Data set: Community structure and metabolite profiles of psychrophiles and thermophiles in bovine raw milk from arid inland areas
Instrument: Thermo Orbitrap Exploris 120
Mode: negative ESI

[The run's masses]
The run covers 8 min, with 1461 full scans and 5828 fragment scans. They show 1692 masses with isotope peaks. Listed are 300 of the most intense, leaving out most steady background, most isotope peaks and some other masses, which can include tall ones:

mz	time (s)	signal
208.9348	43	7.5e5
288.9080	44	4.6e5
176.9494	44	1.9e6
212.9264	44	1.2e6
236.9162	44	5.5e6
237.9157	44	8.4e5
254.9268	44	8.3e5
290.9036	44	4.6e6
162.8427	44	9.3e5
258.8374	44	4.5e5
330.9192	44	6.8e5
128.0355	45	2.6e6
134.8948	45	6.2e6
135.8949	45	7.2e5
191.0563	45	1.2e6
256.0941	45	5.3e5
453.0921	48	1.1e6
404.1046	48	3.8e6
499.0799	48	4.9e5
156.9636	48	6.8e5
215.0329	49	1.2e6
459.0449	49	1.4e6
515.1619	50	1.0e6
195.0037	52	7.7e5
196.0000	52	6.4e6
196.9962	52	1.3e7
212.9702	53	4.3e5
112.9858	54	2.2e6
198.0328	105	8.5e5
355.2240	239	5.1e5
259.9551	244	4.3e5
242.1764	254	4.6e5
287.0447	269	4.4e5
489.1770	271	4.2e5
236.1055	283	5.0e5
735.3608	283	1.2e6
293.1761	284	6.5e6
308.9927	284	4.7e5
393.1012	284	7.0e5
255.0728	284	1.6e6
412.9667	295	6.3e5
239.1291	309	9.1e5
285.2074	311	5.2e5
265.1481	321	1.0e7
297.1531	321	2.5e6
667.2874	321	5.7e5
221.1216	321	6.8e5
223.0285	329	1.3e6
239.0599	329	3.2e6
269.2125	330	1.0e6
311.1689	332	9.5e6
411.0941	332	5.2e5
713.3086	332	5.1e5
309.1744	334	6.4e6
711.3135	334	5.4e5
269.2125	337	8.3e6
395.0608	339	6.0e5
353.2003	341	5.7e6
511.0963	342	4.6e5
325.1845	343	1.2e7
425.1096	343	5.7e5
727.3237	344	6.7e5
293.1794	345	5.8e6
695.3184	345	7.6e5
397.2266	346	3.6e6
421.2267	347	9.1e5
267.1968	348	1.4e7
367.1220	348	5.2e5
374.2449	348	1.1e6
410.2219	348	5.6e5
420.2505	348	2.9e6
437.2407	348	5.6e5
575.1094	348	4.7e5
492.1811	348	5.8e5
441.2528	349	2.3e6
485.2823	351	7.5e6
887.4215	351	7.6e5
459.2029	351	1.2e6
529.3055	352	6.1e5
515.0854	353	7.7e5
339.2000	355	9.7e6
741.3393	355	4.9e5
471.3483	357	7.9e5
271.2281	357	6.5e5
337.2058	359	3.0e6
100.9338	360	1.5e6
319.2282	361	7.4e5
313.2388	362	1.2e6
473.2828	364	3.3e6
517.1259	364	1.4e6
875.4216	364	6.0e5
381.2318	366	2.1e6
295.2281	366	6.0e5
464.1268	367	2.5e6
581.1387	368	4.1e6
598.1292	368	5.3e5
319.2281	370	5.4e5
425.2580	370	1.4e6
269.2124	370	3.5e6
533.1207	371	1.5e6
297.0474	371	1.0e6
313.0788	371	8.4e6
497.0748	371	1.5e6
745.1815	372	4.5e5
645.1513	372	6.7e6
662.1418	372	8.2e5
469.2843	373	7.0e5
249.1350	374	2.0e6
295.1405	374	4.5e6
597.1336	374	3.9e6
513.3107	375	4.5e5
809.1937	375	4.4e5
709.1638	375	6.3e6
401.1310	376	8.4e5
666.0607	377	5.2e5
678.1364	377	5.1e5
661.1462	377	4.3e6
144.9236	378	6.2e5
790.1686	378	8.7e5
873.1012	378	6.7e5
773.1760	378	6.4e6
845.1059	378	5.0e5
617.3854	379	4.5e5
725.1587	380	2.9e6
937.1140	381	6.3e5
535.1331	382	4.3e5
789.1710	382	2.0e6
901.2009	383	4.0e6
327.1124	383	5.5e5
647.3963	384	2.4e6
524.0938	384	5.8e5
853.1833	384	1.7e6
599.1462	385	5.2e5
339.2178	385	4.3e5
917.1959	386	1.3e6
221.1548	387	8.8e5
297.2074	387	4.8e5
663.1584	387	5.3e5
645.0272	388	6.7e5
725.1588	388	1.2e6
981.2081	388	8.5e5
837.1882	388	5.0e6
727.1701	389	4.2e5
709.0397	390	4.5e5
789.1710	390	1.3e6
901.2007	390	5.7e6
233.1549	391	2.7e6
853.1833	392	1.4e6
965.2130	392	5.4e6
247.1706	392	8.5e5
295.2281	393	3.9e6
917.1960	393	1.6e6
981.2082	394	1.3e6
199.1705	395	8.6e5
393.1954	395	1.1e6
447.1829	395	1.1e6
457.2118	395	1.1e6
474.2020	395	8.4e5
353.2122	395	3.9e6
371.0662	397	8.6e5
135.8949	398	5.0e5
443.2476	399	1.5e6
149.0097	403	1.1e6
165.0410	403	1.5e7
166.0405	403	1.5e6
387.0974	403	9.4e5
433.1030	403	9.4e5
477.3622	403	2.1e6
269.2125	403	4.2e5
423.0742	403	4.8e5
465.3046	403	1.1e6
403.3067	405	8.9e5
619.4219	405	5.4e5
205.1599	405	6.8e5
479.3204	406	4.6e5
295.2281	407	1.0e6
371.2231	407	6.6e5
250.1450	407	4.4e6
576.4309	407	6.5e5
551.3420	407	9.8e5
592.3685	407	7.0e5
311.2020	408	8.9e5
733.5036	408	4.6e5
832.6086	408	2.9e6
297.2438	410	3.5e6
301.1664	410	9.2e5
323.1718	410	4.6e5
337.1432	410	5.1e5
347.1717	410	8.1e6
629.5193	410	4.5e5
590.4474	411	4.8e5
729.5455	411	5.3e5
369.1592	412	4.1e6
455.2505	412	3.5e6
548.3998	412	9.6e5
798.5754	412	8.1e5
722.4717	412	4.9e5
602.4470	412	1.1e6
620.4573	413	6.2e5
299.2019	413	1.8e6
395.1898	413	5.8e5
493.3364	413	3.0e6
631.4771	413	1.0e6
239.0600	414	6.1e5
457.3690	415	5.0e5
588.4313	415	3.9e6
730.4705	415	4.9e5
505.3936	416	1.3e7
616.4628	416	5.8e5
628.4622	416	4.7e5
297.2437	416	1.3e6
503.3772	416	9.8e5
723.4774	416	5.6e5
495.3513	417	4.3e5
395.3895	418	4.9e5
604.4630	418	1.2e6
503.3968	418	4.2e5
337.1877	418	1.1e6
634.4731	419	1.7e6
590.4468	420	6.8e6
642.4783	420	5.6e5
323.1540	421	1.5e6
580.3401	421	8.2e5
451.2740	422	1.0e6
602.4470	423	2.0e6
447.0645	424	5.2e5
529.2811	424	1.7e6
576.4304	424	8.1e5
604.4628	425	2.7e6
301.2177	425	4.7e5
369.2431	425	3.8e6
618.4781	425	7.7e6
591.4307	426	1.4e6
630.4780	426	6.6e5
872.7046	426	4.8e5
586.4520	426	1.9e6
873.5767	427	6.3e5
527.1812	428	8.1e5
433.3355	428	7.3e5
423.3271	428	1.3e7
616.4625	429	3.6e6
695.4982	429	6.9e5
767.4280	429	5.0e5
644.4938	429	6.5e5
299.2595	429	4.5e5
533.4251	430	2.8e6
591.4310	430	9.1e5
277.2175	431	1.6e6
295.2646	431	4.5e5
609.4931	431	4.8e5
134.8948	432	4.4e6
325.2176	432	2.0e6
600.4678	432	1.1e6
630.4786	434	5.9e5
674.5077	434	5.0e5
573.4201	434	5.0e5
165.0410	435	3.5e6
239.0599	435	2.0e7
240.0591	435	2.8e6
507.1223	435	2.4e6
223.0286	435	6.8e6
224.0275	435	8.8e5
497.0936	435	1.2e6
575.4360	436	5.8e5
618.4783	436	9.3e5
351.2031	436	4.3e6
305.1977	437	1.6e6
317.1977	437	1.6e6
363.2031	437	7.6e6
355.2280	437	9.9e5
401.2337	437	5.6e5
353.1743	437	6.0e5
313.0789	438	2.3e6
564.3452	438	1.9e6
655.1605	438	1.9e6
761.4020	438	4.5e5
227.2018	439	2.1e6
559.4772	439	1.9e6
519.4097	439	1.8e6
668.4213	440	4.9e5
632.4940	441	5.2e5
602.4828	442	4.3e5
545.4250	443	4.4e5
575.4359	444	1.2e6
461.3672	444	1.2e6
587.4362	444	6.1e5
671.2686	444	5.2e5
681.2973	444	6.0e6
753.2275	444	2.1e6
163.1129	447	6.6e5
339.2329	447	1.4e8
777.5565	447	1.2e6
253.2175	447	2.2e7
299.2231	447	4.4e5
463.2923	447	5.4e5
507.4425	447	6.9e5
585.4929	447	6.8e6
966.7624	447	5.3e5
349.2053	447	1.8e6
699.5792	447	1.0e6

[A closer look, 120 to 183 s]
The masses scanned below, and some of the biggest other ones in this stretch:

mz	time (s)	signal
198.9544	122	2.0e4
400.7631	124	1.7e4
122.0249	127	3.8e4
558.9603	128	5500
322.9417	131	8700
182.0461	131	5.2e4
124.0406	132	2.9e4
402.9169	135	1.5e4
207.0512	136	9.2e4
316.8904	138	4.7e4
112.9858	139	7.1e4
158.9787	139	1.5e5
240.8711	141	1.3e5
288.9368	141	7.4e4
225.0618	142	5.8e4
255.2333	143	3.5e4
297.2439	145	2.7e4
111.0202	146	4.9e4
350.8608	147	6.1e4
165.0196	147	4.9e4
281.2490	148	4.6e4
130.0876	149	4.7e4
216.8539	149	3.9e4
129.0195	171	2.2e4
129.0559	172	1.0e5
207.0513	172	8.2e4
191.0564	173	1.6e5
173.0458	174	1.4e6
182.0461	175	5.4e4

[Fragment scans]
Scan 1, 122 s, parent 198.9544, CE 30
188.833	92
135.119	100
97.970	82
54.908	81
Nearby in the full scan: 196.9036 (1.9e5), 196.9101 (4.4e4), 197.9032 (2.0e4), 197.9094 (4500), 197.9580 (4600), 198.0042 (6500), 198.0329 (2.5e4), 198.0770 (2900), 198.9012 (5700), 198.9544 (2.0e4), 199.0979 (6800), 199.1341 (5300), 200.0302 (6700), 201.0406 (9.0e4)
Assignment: Likely inorganic or metal-containing ion.

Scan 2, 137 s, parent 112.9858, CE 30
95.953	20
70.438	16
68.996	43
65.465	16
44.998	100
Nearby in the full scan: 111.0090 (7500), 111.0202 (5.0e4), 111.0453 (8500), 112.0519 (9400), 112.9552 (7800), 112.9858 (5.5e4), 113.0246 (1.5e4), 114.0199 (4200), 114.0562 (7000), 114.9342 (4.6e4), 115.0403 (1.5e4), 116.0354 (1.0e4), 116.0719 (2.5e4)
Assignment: Composition C2F3O2-; not identified further. Some main peaks are unassigned, so the spectrum may be mixed.

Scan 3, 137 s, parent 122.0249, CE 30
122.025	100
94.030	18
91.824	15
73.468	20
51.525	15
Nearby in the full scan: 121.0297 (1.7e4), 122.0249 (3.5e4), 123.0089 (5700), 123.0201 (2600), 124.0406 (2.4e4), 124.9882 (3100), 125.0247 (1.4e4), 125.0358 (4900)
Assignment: Composition C6H4NO2-; not identified further. A better scan would help confirm this.

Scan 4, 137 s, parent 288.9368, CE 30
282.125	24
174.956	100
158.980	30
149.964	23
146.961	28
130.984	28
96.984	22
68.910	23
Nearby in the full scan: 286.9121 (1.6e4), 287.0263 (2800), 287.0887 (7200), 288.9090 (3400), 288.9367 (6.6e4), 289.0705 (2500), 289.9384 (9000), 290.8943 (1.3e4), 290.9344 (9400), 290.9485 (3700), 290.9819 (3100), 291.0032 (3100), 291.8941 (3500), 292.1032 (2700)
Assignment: Likely inorganic or metal-containing ion.

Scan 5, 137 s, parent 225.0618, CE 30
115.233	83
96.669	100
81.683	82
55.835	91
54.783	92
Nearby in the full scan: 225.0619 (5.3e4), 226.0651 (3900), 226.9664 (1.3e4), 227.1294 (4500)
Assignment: Composition C7H13O8-; not identified further. A better scan would help confirm this. Some main peaks are unassigned, so the spectrum may be mixed.

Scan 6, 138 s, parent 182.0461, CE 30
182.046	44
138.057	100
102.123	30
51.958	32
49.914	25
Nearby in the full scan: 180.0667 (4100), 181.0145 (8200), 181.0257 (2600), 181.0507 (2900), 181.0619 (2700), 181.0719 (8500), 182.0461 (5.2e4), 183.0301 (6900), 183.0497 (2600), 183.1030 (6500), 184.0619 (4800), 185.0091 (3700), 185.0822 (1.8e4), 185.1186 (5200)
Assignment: Ion C8H8NO4-, likely [M-H]- of C8H9NO4; structure open.
Assigned peaks:
m/z 138.057 C7H8NO2- (CO2 lost)
m/z 182.046 C8H8NO4- (precursor)

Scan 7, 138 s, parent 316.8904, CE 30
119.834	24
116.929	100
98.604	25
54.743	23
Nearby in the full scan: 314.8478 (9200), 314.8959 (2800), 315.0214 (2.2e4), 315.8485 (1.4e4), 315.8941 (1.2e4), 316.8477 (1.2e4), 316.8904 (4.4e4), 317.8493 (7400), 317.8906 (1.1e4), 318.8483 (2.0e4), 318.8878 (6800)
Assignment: Likely inorganic or metal-containing ion. A better scan would help confirm this.

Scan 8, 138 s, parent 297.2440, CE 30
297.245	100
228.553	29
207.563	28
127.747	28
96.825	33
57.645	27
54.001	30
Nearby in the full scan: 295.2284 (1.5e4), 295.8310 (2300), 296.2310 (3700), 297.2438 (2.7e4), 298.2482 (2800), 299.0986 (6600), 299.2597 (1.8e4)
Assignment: Composition C18H33O3-; not identified further. A better scan would help confirm this. Some main peaks are unassigned, so the spectrum may be mixed.

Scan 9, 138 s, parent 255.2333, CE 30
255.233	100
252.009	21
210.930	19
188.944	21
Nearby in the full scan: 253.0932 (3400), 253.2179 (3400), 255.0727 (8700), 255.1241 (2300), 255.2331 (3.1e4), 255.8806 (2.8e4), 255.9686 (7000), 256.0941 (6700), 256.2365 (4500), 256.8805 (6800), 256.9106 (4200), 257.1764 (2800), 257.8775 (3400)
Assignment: Best ion formula, uncertain: C16H31O2-. The spectrum may be mixed.

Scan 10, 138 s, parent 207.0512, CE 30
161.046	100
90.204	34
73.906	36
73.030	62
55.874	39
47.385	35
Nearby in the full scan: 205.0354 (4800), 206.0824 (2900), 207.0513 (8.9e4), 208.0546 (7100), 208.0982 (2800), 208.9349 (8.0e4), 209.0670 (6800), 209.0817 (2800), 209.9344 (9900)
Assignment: Composition C7H11O7-; not identified further.
Assigned peaks:
m/z 73.030 C3H5O2- (C4H6O5 lost)
m/z 161.046 C6H9O5- (CH2O2 lost)

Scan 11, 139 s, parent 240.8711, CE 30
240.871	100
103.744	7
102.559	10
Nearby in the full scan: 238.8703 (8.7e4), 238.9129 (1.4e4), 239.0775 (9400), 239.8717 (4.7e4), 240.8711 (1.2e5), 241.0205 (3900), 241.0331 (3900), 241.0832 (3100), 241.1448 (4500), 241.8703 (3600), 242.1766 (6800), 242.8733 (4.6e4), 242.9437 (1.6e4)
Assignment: Likely inorganic or metal-containing ion. A better scan would help confirm this.

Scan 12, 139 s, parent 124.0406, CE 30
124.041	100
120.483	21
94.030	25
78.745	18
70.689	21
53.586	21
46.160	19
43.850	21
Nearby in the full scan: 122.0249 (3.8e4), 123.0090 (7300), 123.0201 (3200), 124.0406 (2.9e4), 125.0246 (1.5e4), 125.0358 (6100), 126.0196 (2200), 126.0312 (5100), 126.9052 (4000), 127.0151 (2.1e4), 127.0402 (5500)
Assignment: Composition C6H6NO2-; not identified further. A better scan would help confirm this.

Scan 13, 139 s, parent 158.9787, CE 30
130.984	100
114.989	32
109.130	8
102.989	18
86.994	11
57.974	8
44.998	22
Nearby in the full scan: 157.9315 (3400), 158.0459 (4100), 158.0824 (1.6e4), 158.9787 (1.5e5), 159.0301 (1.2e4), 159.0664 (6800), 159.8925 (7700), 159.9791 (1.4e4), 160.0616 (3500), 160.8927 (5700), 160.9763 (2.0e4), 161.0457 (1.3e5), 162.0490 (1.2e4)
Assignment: Likely magnesium adduct ion: MgC3H3O6-.

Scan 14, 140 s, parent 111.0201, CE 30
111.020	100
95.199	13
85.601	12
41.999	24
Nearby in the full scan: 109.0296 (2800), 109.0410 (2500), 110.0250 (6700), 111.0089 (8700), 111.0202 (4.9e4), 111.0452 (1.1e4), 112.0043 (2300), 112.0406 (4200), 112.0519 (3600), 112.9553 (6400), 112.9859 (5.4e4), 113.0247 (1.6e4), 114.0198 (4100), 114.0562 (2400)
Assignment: Composition C4H3N2O2-; not identified further. A better scan would help confirm this.

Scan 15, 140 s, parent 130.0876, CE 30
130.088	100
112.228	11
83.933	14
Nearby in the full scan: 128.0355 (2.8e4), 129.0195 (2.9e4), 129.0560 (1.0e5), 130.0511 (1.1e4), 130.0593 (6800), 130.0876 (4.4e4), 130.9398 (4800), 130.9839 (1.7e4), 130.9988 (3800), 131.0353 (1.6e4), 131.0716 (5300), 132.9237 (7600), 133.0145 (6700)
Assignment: Composition C6H12NO2-; not identified further. A better scan would help confirm this.

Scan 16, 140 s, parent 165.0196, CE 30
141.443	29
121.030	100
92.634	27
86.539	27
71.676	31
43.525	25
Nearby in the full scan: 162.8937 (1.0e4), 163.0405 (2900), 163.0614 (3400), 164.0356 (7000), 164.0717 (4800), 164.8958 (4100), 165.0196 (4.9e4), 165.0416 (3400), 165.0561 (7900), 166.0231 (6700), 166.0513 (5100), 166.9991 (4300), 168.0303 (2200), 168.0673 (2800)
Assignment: Composition C8H5O4-; not identified further. A better scan would help confirm this. Some main peaks are unassigned, so the spectrum may be mixed.

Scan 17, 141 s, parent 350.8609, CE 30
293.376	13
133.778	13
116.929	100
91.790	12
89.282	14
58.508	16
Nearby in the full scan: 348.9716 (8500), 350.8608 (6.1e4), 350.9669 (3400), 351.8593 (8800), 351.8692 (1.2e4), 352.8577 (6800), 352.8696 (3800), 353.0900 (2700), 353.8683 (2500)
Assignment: Likely inorganic or metal-containing ion. A better scan would help confirm this.

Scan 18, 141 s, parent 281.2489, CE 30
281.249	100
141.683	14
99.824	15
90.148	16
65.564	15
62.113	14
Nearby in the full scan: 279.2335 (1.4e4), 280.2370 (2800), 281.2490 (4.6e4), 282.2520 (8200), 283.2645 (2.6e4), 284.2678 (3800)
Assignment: Composition C18H33O2-; not identified further. A better scan would help confirm this.

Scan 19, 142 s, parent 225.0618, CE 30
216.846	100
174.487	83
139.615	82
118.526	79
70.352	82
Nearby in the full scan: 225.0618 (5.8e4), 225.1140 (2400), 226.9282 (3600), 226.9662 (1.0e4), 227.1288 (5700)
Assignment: Composition C7H13O8-; not identified further. A better scan would help confirm this. Some main peaks are unassigned, so the spectrum may be mixed.

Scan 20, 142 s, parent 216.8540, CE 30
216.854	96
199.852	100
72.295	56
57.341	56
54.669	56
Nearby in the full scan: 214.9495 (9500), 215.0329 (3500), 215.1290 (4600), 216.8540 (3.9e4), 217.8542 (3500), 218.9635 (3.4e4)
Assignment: Likely inorganic or metal-containing ion. A better scan would help confirm this.

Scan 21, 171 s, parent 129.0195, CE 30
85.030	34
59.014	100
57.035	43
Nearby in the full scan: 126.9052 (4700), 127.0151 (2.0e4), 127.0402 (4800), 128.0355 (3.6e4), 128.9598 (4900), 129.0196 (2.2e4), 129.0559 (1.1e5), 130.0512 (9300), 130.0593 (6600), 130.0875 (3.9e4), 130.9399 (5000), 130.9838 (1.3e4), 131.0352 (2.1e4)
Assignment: Ion C5H5O4-, likely [M-H]- of C5H6O4; structure open.
Assigned peaks:
m/z 57.035 C3H5O- (C2O3 lost)
m/z 59.014 C2H3O2- (C3H2O2 lost)
m/z 85.030 C4H5O2- (CO2 lost)

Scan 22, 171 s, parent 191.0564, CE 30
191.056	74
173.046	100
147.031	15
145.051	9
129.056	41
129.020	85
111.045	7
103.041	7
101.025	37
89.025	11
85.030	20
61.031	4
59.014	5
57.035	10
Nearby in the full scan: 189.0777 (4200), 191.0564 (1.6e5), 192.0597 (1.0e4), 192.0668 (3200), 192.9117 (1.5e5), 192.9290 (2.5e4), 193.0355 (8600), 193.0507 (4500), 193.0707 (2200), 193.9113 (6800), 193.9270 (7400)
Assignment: Composition C7H11O6-; not identified further.
Assigned peaks:
m/z 57.035 C3H5O- (C4H6O5 lost)
m/z 59.014 C2H3O2- (C5H8O4 lost)
m/z 85.030 C4H5O2- (C3H6O4 lost)
m/z 89.025 C3H5O3- (C4H6O3 lost)
m/z 101.025 C4H5O3- (C3H6O3 lost)
m/z 103.041 C4H7O3- (C3H4O3 lost)
m/z 111.045 C6H7O2- (CH4O4 lost)
m/z 129.020 C5H5O4- (C2H6O2 lost)
m/z 129.056 C6H9O3- (CH2O3 lost)
m/z 145.051 C6H9O4- (CH2O2 lost)
m/z 147.031 C5H7O5- (C2H4O lost)
m/z 173.046 C7H9O5- (H2O lost)
m/z 191.056 C7H11O6- (precursor)

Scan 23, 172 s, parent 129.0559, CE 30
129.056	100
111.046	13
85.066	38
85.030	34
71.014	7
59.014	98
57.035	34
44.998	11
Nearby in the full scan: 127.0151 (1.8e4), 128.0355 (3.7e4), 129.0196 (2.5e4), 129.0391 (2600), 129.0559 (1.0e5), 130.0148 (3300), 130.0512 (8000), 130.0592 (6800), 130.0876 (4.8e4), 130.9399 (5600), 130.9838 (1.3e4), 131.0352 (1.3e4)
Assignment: Composition C6H9O3-; not identified further.
Assigned peaks:
m/z 44.998 CHO2- (C5H8O lost)
m/z 57.035 C3H5O- (C3H4O2 lost)
m/z 59.014 C2H3O2- (C4H6O lost)
m/z 71.014 C3H3O2- (C3H6O lost)
m/z 85.030 C4H5O2- (C2H4O lost)
m/z 85.066 C5H9O- (CO2 lost)
m/z 111.046 C6H7O2- (H2O lost)
m/z 129.056 C6H9O3- (precursor)

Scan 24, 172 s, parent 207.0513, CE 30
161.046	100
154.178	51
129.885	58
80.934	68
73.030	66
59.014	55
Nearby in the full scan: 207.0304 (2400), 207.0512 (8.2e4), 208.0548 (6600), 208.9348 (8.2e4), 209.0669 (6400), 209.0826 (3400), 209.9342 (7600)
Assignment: Composition C7H11O7-; not identified further.
Assigned peaks:
m/z 59.014 C2H3O2- (C5H8O5 lost)
m/z 73.030 C3H5O2- (C4H6O5 lost)
m/z 161.046 C6H9O5- (CH2O2 lost)

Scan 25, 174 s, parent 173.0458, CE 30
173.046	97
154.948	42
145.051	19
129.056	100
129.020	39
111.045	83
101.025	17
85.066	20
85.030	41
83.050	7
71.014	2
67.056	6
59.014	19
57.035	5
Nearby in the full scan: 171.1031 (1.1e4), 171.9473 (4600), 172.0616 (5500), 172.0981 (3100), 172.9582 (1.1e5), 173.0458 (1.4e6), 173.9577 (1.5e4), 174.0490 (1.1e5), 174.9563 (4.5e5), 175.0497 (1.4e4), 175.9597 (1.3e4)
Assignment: Ion C7H9O5-, likely [M-H]- of C7H10O5; structure open.
Ranked candidates for C7H10O5 [M-H]-:
2-Oxoheptanedioic acid, O=C(O)CCCCC(=O)C(=O)O 30%
C=C(C(=O)O)C(O)CCC(=O)O (in silico) 5%
2-(2-oxoethyl)pentanedioic acid, O=CCC(CCC(=O)O)C(=O)O 4%
O=C(O)CCC1OC(=O)CC1O (in silico) 3%
none of these 58%
Assigned peaks:
m/z 57.035 C3H5O- (C4H4O4 lost)
m/z 59.014 C2H3O2- (C5H6O3 lost)
m/z 67.056 C5H7- (C2H2O5 lost)
m/z 83.050 C5H7O- (C2H2O4 lost)
m/z 85.030 C4H5O2- (C3H4O3 lost)
m/z 85.066 C5H9O- (C2O4 lost)
m/z 101.025 C4H5O3- (C3H4O2 lost)
m/z 111.045 C6H7O2- (CH2O3 lost)
m/z 129.020 C5H5O4- (C2H4O lost)
m/z 129.056 C6H9O3- (CO2 lost)
m/z 145.051 C6H9O4- (CO lost)
m/z 173.046 C7H9O5- (precursor)

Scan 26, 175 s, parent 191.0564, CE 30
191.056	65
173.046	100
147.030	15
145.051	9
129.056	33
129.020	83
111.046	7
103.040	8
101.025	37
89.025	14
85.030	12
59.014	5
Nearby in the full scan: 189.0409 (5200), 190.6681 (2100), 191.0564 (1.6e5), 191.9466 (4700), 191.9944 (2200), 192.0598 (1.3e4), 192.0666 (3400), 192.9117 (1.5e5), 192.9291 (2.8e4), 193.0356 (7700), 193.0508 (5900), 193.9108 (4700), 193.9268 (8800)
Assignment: Composition C7H11O6-; not identified further.
Assigned peaks:
m/z 59.014 C2H3O2- (C5H8O4 lost)
m/z 85.030 C4H5O2- (C3H6O4 lost)
m/z 89.025 C3H5O3- (C4H6O3 lost)
m/z 101.025 C4H5O3- (C3H6O3 lost)
m/z 103.040 C4H7O3- (C3H4O3 lost)
m/z 111.046 C6H7O2- (CH4O4 lost)
m/z 129.020 C5H5O4- (C2H6O2 lost)
m/z 129.056 C6H9O3- (CH2O3 lost)
m/z 145.051 C6H9O4- (CH2O2 lost)
m/z 147.030 C5H7O5- (C2H4O lost)
m/z 173.046 C7H9O5- (H2O lost)
m/z 191.056 C7H11O6- (precursor)

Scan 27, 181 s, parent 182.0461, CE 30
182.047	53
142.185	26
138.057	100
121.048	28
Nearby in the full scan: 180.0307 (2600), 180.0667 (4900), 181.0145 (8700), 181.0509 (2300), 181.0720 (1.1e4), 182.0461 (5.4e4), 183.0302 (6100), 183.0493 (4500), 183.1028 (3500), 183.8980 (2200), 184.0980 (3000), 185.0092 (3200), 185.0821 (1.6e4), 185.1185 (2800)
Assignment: Ion C8H8NO4-, likely [M-H]- of C8H9NO4; structure open.
Assigned peaks:
m/z 138.057 C7H8NO2- (CO2 lost)
m/z 182.047 C8H8NO4- (precursor)

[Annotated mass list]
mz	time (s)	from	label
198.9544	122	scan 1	probably an inorganic or metal-containing ion
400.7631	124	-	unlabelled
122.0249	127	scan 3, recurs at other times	probably C6H4NO2- (perhaps background, or a peak's tail)
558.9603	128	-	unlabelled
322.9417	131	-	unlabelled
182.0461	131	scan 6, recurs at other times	probably C8H9NO4 [M-H]- (perhaps background, or a peak's tail)
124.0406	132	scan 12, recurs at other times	probably C6H6NO2- (perhaps background, or a peak's tail)
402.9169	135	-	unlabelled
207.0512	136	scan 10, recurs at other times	C7H11O7- (perhaps background, or a peak's tail)
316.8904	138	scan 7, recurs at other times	probably an inorganic or metal-containing ion (perhaps background, or a peak's tail)
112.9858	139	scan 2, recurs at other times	probably C2F3O2- (the spectrum may be mixed) (perhaps background, or a peak's tail)
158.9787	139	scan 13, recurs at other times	probably a magnesium adduct ion (perhaps background, or a peak's tail)
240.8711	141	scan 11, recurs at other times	probably an inorganic or metal-containing ion (perhaps background, or a peak's tail)
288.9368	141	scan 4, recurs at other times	probably an inorganic or metal-containing ion (perhaps background, or a peak's tail)
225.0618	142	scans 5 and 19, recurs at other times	probably C7H13O8- (the spectrum may be mixed) (perhaps background, or a peak's tail)
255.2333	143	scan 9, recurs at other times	tentatively C16H31O2- (the spectrum may be mixed) (perhaps background, or a peak's tail)
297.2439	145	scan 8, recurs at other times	probably C18H33O3- (the spectrum may be mixed) (perhaps background, or a peak's tail)
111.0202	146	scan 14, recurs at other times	probably C4H3N2O2- (perhaps background, or a peak's tail)
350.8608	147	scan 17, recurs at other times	probably an inorganic or metal-containing ion (perhaps background, or a peak's tail)
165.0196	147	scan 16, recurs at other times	probably C8H5O4- (the spectrum may be mixed) (perhaps background, or a peak's tail)
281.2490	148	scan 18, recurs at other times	probably C18H33O2- (perhaps background, or a peak's tail)
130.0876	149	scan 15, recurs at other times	probably C6H12NO2- (perhaps background, or a peak's tail)
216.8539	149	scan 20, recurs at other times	probably an inorganic or metal-containing ion (perhaps background, or a peak's tail)
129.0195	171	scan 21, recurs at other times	probably C5H6O4 [M-H]- (perhaps background, or a peak's tail)
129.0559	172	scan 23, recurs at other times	C6H9O3- (perhaps background, or a peak's tail)
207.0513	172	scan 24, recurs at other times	C7H11O7- (perhaps background, or a peak's tail)
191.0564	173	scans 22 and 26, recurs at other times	C7H11O6- (perhaps background, or a peak's tail)
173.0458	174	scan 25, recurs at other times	probably C7H10O5 [M-H]- (perhaps background, or a peak's tail)
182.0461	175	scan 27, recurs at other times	probably C8H9NO4 [M-H]- (perhaps background, or a peak's tail)